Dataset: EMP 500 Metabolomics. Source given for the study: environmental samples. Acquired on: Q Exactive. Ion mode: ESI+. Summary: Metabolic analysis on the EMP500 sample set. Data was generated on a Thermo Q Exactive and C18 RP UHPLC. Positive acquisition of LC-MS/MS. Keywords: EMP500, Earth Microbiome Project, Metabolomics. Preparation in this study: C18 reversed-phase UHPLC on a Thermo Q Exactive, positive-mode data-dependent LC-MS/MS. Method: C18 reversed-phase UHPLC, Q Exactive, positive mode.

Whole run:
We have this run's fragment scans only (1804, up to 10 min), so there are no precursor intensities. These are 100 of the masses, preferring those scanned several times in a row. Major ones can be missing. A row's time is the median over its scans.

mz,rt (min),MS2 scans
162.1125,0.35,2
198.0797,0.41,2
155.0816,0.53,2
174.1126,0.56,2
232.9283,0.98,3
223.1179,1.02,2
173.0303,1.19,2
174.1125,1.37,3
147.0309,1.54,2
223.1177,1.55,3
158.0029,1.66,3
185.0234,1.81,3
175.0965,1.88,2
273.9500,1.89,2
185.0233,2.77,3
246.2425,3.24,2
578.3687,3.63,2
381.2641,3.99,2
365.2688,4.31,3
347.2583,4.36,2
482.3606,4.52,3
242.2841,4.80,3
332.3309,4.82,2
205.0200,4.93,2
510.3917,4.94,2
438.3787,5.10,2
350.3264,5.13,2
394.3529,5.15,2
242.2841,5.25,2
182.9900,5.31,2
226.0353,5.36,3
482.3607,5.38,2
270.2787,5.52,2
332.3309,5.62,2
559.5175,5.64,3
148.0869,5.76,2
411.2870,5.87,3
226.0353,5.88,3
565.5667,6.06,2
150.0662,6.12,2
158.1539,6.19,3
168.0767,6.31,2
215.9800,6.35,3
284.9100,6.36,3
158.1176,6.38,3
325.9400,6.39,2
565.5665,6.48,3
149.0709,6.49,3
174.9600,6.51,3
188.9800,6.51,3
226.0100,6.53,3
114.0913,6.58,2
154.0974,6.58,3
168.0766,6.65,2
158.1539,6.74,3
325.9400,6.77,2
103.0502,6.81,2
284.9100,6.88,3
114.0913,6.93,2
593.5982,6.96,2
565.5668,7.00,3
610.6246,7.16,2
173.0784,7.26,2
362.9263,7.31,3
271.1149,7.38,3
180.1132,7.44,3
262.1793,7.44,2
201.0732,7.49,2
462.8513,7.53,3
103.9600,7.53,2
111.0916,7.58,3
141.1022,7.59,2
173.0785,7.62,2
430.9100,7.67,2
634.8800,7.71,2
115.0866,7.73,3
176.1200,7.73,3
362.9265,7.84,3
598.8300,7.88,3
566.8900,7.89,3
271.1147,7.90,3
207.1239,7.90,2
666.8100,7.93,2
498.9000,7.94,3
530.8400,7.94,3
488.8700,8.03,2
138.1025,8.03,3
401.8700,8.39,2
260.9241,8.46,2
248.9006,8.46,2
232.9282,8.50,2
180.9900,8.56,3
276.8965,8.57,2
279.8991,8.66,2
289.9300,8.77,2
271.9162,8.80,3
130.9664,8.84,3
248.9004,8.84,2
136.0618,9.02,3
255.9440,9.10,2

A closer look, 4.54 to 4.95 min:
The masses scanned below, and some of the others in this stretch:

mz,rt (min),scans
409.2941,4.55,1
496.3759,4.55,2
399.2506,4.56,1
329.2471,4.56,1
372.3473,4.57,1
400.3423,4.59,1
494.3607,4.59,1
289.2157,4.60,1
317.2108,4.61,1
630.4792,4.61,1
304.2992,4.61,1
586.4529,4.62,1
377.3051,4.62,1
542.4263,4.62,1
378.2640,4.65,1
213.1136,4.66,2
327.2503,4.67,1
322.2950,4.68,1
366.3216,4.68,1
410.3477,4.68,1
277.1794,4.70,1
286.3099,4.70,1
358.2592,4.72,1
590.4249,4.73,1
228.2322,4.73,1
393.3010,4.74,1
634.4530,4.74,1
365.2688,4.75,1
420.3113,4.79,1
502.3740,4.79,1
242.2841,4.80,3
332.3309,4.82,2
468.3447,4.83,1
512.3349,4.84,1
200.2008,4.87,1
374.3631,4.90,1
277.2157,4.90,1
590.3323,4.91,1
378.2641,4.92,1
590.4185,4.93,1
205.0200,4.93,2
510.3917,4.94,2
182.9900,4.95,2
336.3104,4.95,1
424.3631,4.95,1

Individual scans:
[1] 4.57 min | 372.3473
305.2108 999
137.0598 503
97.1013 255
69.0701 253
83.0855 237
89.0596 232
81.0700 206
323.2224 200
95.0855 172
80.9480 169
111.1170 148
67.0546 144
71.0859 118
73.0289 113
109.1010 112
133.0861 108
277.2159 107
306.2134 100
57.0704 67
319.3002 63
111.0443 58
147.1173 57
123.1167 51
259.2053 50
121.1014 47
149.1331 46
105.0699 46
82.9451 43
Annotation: C22H46NO3+; most likely C22H42O3 as [M+NH4]+. No structure assigned. Estimated probability 0.93.
Assigned peaks:
  319.3002 C22H39O+ loss of 2 H2O + NH3
  149.1331 C11H17+
  147.1173 C11H15+
  123.1167 C9H15+
  121.1014 C9H13+
  111.1170 C8H15+
  111.0443 C6H7O2+
  109.1010 C8H13+
  105.0699 C8H9+
  97.1013 C7H13+
  95.0855 C7H11+
  83.0855 C6H11+
  81.0700 C6H9+
  73.0289 C3H5O2+
  71.0859 C5H11+
  69.0701 C5H9+
  67.0546 C5H7+
  57.0704 C4H9+

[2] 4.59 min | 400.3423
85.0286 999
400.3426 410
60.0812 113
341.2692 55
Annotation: Ion formula C23H46NO4+; adduct and structure open. Estimated probability 1.00. Class: Fatty Acyls.
Assigned peaks:
  400.3426 C23H46NO4+ precursor
  341.2692 C20H37O4+ loss of C3H9N
  85.0286 C4H5O2+
  60.0812 C3H10N+

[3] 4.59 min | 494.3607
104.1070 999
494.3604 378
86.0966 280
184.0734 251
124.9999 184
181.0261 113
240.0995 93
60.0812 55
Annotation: [M+H]+ of LPC O-17:1, C25H52NO6P. Estimated probability 0.98.
Assigned peaks:
  494.3604 C25H53NO6P+ precursor
  240.0995 C8H19NO5P+
  184.0734 C5H15NO4P+
  181.0261 C5H10O5P+
  124.9999 C2H6O4P+
  104.1070 C5H14NO+
  86.0966 C5H12N+
  60.0812 C3H10N+

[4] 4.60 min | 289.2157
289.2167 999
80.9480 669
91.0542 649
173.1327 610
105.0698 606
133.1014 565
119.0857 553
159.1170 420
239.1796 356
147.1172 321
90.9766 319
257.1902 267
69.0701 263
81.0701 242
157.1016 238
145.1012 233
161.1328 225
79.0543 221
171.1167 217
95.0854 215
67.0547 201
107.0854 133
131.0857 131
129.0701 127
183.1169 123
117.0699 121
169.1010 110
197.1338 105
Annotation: Ion formula C19H29O2+; adduct and structure open. Estimated probability 1.00.
Assigned peaks:
  289.2167 C19H29O2+ precursor
  257.1902 C18H25O+ loss of CH4O
  239.1796 C18H23+
  173.1327 C13H17+ loss of C6H12O2
  171.1167 C13H15+ loss of C6H14O2
  161.1328 C12H17+ loss of C7H12O2
  159.1170 C12H15+ loss of C7H14O2
  157.1016 C12H13+ loss of C7H16O2
  147.1172 C11H15+ loss of C8H14O2
  145.1012 C11H13+ loss of C8H16O2
  133.1014 C10H13+ loss of C9H16O2
  131.0857 C10H11+ loss of C9H18O2
  129.0701 C10H9+ loss of C9H20O2
  119.0857 C9H11+ loss of C10H18O2
  117.0699 C9H9+ loss of C10H20O2
  107.0854 C8H11+ loss of C11H18O2
  105.0698 C8H9+ loss of C11H20O2
  95.0854 C7H11+ loss of C12H18O2
  91.0542 C7H7+ loss of C12H22O2
  81.0701 C6H9+
  79.0543 C6H7+
  69.0701 C5H9+
  67.0547 C5H7+

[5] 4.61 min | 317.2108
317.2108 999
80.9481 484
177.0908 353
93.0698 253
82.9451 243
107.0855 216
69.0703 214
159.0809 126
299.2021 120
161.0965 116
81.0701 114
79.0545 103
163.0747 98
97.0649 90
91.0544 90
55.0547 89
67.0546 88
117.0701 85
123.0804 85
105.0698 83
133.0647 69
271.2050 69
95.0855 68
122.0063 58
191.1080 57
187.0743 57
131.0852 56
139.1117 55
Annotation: Ion formula C20H29O3+; adduct and structure open. Estimated probability 1.00.
Ranked candidates for C20H28O3 [M+H]+:
  5,6-epoxyretinoate, CC(C=CC12OC1(C)CCCC2(C)C)=CC=CC(C)=CC(=O)O, p=0.14
  not listed, p=0.86
Assigned peaks:
  317.2108 C20H29O3+ precursor
  299.2021 C20H27O2+ loss of H2O
  271.2050 C19H27O+ loss of CH2O2
  177.0908 C11H13O2+ loss of C9H16O
  163.0747 C10H11O2+ loss of C10H18O
  161.0965 C11H13O+ loss of C9H16O2
  159.0809 C11H11O+ loss of C9H18O2
  139.1117 C9H15O+ loss of C11H14O2
  133.0647 C9H9O+ loss of C11H20O2
  131.0852 C10H11+ loss of C10H18O3
  123.0804 C8H11O+ loss of C12H18O2
  117.0701 C9H9+
  107.0855 C8H11+
  105.0698 C8H9+
  97.0649 C6H9O+
  95.0855 C7H11+
  93.0698 C7H9+
  91.0544 C7H7+
  81.0701 C6H9+
  79.0545 C6H7+
  69.0703 C5H9+
  67.0546 C5H7+
  55.0547 C4H7+

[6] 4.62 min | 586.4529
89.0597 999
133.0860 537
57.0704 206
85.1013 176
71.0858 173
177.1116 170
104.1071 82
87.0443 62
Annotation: Ion formula C29H64NO10+; adduct and structure open. Estimated probability 1.00. Class: Organooxygen compounds.
Assigned peaks:
  177.1116 C8H17O4+
  133.0860 C6H13O3+
  89.0597 C4H9O2+
  87.0443 C4H7O2+
  85.1013 C6H13+
  71.0858 C5H11+
  57.0704 C4H9+

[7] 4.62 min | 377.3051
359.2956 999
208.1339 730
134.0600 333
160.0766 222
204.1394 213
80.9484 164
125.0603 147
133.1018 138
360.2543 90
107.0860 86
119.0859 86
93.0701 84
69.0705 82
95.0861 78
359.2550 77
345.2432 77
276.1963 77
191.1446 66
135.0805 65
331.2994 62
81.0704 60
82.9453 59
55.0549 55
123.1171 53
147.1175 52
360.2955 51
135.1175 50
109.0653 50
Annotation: Elutes with scan 1, and together they fit one molecule, C22H42O3, as [M+NH4]+ there and [M+Na]+ here. From this scan alone: Ion formula C24H41O3+; adduct and structure open. Some main peaks are unassigned, so the spectrum may be mixed.

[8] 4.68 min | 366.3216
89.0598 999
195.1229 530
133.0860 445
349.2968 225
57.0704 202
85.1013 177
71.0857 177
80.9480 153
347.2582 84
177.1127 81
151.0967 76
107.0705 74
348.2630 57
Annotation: C19H44NO5+; most likely C19H40O5 as [M+NH4]+. No structure assigned. Estimated probability 0.96. Class: Organooxygen compounds.
Ranked candidates for C19H40O5 [M+NH4]+:
  2-[2-[2-(2-undecoxyethoxy)ethoxy]ethoxy]ethanol, CCCCCCCCCCCOCCOCCOCCOCCO, p=0.49
  not listed, p=0.51
Assigned peaks:
  349.2968 C19H41O5+ loss of NH3
  195.1229 C8H19O5+ loss of C11H25N
  151.0967 C6H15O4+
  107.0705 C4H11O3+
  85.1013 C6H13+
  71.0857 C5H11+
  57.0704 C4H9+

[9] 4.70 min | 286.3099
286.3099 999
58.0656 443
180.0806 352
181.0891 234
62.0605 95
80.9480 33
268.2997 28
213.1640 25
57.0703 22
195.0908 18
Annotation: Ion formula probably C18H40NO+.

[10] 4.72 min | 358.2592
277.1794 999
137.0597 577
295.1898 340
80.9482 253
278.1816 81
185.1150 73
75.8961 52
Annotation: C19H36NO5+; most likely C19H32O5 as [M+NH4]+. No structure assigned. Estimated probability 0.83.
Ranked candidates for C19H32O5 [M+NH4]+:
  COC(=O)CCCCCCCCCCC1(OC)OC(=O)C(C)=C1C, p=0.45
  COC1(OC)CC(=O)C(CCCCCCCCCCO)=C(C)C1=O, p=0.04
  not listed, p=0.51
Assigned peaks:
  295.1898 C17H27O4+
  277.1794 C17H25O3+
  137.0597 C8H9O2+

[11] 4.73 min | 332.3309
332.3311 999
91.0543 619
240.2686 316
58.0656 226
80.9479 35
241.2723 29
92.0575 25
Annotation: Ion formula C23H42N+; adduct and structure open. Estimated probability 1.00. Class: Benzene and substituted derivatives.
Assigned peaks:
  332.3311 C23H42N+ precursor
  240.2686 C16H34N+ loss of C7H8
  91.0543 C7H7+
  58.0656 C3H8N+

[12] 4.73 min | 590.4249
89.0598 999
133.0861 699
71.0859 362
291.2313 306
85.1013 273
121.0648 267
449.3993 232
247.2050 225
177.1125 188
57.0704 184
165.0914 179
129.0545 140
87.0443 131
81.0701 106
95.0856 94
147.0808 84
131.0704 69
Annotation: Tentatively CCCCCCCCCc1ccc(OCCOCCOCCOCCOCCOCCOCCOCCO)cc1 or a related isomer (C31H56O9, [M+NH4]+). Estimated probability 0.53. Class: Phenol ethers.
Ranked candidates for C31H56O9 [M+NH4]+:
  CCCCCCCCCc1ccc(OCCOCCOCCOCCOCCOCCOCCOCCO)cc1, p=0.42
  CCCCCCC(C)(C)c1ccc(OCCOCCOCCOCCOCCOCCOCCOCCO)cc1, p=0.07
  CCC(C)CCC(CC)c1ccc(OCCOCCOCCOCCOCCOCCOCCOCCO)cc1, p=0.03
  not listed, p=0.48
Assigned peaks:
  449.3993 C29H53O3+ loss of C2H7NO6
  291.2313 C19H31O2+
  247.2050 C17H27O+
  165.0914 C10H13O2+
  147.0808 C10H11O+
  131.0704 C6H11O3+
  129.0545 C6H9O3+
  121.0648 C8H9O+
  95.0856 C7H11+
  87.0443 C4H7O2+
  85.1013 C6H13+
  81.0701 C6H9+
  71.0859 C5H11+
  57.0704 C4H9+

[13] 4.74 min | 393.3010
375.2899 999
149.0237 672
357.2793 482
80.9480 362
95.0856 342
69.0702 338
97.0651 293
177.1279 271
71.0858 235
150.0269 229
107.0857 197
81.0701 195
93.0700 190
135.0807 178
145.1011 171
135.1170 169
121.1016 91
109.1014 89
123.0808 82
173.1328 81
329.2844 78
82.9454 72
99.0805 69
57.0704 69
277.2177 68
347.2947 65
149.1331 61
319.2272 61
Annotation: Ion formula C24H41O4+; adduct and structure open. Estimated probability 0.98.
Assigned peaks:
  375.2899 C24H39O3+ loss of H2O
  357.2793 C24H37O2+ loss of 2 H2O
  347.2947 C23H39O2+ loss of CH2O2
  329.2844 C23H37O+ loss of CH2O2 + H2O
  319.2272 C20H31O3+ loss of C4H10O
  277.2177 C18H29O2+ loss of C6H12O2
  177.1279 C12H17O+
  173.1328 C13H17+
  149.1331 C11H17+
  149.0237 C8H5O3+
  145.1011 C11H13+
  135.1170 C10H15+
  135.0807 C9H11O+
  123.0808 C8H11O+
  121.1016 C9H13+
  109.1014 C8H13+
  107.0857 C8H11+
  99.0805 C6H11O+
  97.0651 C6H9O+
  95.0856 C7H11+
  93.0700 C7H9+
  81.0701 C6H9+
  71.0858 C5H11+
  69.0702 C5H9+
  57.0704 C4H9+

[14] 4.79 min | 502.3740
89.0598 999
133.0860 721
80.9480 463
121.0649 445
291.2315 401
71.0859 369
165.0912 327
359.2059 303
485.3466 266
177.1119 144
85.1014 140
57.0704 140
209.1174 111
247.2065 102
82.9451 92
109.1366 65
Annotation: C27H52NO7+; most likely C27H48O7 as [M+NH4]+. No structure assigned. Estimated probability 0.96. Class: Benzene and substituted derivatives.
Ranked candidates for C27H48O7 [M+NH4]+:
  CCCCCCC(C)(C)c1ccc(OCCOCCOCCOCCOCCOCCO)cc1, p=0.21
  CCCCCCCCCc1ccc(OCCOCCOCCOCCOCCOCCO)cc1, p=0.14
  not listed, p=0.65
Assigned peaks:
  485.3466 C27H49O7+ loss of NH3
  359.2059 C18H31O7+ loss of C9H21N
  247.2065 C17H27O+
  209.1174 C12H17O3+
  165.0912 C10H13O2+
  121.0649 C8H9O+
  85.1014 C6H13+
  71.0859 C5H11+
  57.0704 C4H9+

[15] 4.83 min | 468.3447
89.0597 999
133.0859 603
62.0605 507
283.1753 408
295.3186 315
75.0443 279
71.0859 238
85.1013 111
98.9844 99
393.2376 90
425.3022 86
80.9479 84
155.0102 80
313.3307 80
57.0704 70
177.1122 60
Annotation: Tentatively the lipid LPE O-18:0 (C23H50NO6P, [M+H]+). Estimated probability 0.58.
Assigned peaks:
  425.3022 C21H46O6P+ loss of C2H5N
  155.0102 C3H8O5P+
  98.9844 H4O4P+
  85.1013 C6H13+
  75.0443 C3H7O2+
  71.0859 C5H11+
  62.0605 C2H8NO+
  57.0704 C4H9+

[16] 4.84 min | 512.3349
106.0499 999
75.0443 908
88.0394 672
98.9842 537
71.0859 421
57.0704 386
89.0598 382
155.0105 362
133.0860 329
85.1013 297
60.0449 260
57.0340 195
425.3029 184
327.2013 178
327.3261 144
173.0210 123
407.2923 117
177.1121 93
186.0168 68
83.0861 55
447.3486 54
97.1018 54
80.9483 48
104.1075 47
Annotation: Probably LPS O-18:0, C24H50NO8P, as [M+H]+. Estimated probability 0.75.
Assigned peaks:
  425.3029 C21H46O6P+ loss of C3H5NO2
  407.2923 C21H44O5P+ loss of C3H7NO3
  327.3261 C21H43O2+ loss of C3H8NO6P
  186.0168 C3H9NO6P+
  177.1121 C8H17O4+
  173.0210 C3H10O6P+
  155.0105 C3H8O5P+
  133.0860 C6H13O3+
  106.0499 C3H8NO3+
  104.1075 C5H14NO+
  98.9842 H4O4P+
  97.1018 C7H13+
  89.0598 C4H9O2+
  88.0394 C3H6NO2+
  85.1013 C6H13+
  83.0861 C6H11+
  75.0443 C3H7O2+
  71.0859 C5H11+
  60.0449 C2H6NO+
  57.0704 C4H9+
  57.0340 C3H5O+

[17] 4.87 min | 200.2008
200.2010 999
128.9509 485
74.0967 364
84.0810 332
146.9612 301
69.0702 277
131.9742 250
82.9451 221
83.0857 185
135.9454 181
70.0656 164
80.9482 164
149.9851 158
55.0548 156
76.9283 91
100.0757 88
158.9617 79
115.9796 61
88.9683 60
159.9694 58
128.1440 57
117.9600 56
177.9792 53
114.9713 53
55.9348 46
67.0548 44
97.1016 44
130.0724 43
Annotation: C12H26NO+; most likely C12H25NO as [M+H]+. No structure assigned.

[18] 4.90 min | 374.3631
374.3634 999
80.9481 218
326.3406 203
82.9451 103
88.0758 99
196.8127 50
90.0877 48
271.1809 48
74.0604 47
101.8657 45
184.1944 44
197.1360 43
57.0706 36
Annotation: Ion formula C22H48NO3+; adduct and structure open. This scan alone may not settle the call.

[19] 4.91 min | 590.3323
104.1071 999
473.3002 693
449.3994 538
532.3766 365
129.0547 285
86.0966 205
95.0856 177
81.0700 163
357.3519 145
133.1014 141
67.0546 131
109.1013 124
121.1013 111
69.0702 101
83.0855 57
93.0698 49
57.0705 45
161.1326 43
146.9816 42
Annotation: Fragments with one fitting formula: 133.1014 C10H13+, 121.1013 C9H13+, 109.1013 C8H13+, 104.1071 C5H14NO+, 95.0856 C7H11+, 86.0966 C5H12N+, 83.0855 C6H11+, 81.0700 C6H9+, 69.0702 C5H9+, 67.0546 C5H7+. Possible markers: 104.1071 (choline), 86.0966 (leucine or isoleucine immonium).

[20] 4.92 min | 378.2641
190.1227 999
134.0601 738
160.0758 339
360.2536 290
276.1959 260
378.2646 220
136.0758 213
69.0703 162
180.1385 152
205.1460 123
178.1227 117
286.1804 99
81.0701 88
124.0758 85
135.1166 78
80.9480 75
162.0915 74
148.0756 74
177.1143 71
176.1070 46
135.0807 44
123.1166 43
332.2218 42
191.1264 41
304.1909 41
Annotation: Ion formula C22H36NO4+; adduct and structure open. Estimated probability 0.99.
Assigned peaks:
  378.2646 C22H36NO4+ precursor
  360.2536 C22H34NO3+ loss of H2O
  332.2218 C20H30NO3+ loss of C2H6O
  304.1909 C18H26NO3+ loss of C4H10O
  276.1959 C17H26NO2+ loss of C5H10O2
  205.1460 C13H19NO+•
  190.1227 C12H16NO+ loss of C10H20O3
  180.1385 C11H18NO+ loss of C11H18O3
  178.1227 C11H16NO+
  176.1070 C11H14NO+
  162.0915 C10H12NO+
  160.0758 C10H10NO+
  148.0756 C9H10NO+
  136.0758 C8H10NO+
  135.1166 C10H15+
  135.0807 C9H11O+
  134.0601 C8H8NO+
  124.0758 C7H10NO+
  123.1166 C9H15+
  81.0701 C6H9+
  69.0703 C5H9+

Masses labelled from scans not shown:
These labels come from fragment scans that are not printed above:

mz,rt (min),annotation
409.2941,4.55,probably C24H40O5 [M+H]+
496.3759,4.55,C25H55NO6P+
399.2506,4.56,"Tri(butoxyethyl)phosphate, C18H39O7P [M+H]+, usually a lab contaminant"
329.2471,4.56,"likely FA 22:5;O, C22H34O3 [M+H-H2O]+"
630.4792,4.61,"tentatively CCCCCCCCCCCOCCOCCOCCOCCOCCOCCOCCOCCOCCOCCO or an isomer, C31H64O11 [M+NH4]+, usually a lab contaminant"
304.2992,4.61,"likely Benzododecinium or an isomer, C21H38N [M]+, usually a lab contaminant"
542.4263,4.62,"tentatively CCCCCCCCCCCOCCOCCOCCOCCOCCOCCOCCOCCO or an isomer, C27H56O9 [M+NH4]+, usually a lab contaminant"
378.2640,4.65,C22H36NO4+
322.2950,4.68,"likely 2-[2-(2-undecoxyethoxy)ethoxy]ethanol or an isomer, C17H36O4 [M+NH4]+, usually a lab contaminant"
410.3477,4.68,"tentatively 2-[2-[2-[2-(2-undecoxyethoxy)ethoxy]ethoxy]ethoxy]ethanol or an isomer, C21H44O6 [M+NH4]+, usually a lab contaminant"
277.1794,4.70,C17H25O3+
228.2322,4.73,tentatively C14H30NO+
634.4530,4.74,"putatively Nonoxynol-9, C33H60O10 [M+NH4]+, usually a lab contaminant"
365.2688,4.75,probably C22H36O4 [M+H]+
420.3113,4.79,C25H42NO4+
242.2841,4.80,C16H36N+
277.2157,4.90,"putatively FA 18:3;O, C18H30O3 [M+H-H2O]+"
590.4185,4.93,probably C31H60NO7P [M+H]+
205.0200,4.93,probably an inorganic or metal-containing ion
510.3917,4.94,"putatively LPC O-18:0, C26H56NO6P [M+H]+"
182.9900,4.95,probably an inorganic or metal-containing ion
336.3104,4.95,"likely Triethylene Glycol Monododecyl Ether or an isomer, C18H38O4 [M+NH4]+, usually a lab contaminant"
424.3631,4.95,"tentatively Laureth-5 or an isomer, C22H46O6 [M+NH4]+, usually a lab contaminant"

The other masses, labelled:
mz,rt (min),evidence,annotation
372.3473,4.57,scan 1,probably C22H42O3 [M+NH4]+
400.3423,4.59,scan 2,C23H46NO4+
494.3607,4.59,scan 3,"LPC O-17:1, C25H52NO6P [M+H]+"
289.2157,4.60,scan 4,C19H29O2+
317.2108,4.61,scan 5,C20H29O3+
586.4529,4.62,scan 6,C29H64NO10+
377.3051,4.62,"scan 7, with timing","probably C24H41O3+ (the spectrum may be mixed), though it may just be [M+Na]+ of the molecule that gives 372.3473 (C22H42O3)"
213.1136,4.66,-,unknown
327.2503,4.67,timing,"probably [M+Na]+ of the molecule that gives 322.2950 (likely 2-[2-(2-undecoxyethoxy)ethoxy]ethanol or an isomer), usually a lab contaminant"
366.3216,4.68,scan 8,probably C19H40O5 [M+NH4]+
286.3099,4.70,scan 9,tentatively C18H40NO+
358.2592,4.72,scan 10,probably C19H32O5 [M+NH4]+
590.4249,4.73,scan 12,"tentatively CCCCCCCCCc1ccc(OCCOCCOCCOCCOCCOCCOCCOCCO)cc1 or an isomer, C31H56O9 [M+NH4]+, usually a lab contaminant"
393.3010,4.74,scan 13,C24H41O4+
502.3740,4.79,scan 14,"probably C27H48O7 [M+NH4]+, in a PEG-type series, so probably a contaminant"
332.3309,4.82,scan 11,C23H42N+
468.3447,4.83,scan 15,"tentatively LPE O-18:0, C23H50NO6P [M+H]+"
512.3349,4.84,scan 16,"likely LPS O-18:0, C24H50NO8P [M+H]+"
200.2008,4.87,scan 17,probably C12H25NO [M+H]+
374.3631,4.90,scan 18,probably C22H48NO3+
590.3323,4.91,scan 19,unknown
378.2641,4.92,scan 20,C22H36NO4+

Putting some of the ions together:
- At 4.68 min, 2 masses probably come from one molecule, likely 2-[2-(2-undecoxyethoxy)ethoxy]ethanol or an isomer (C17H36O4), usually a lab contaminant: 322.2950 [M+NH4]+ and 327.2503 [M+Na]+.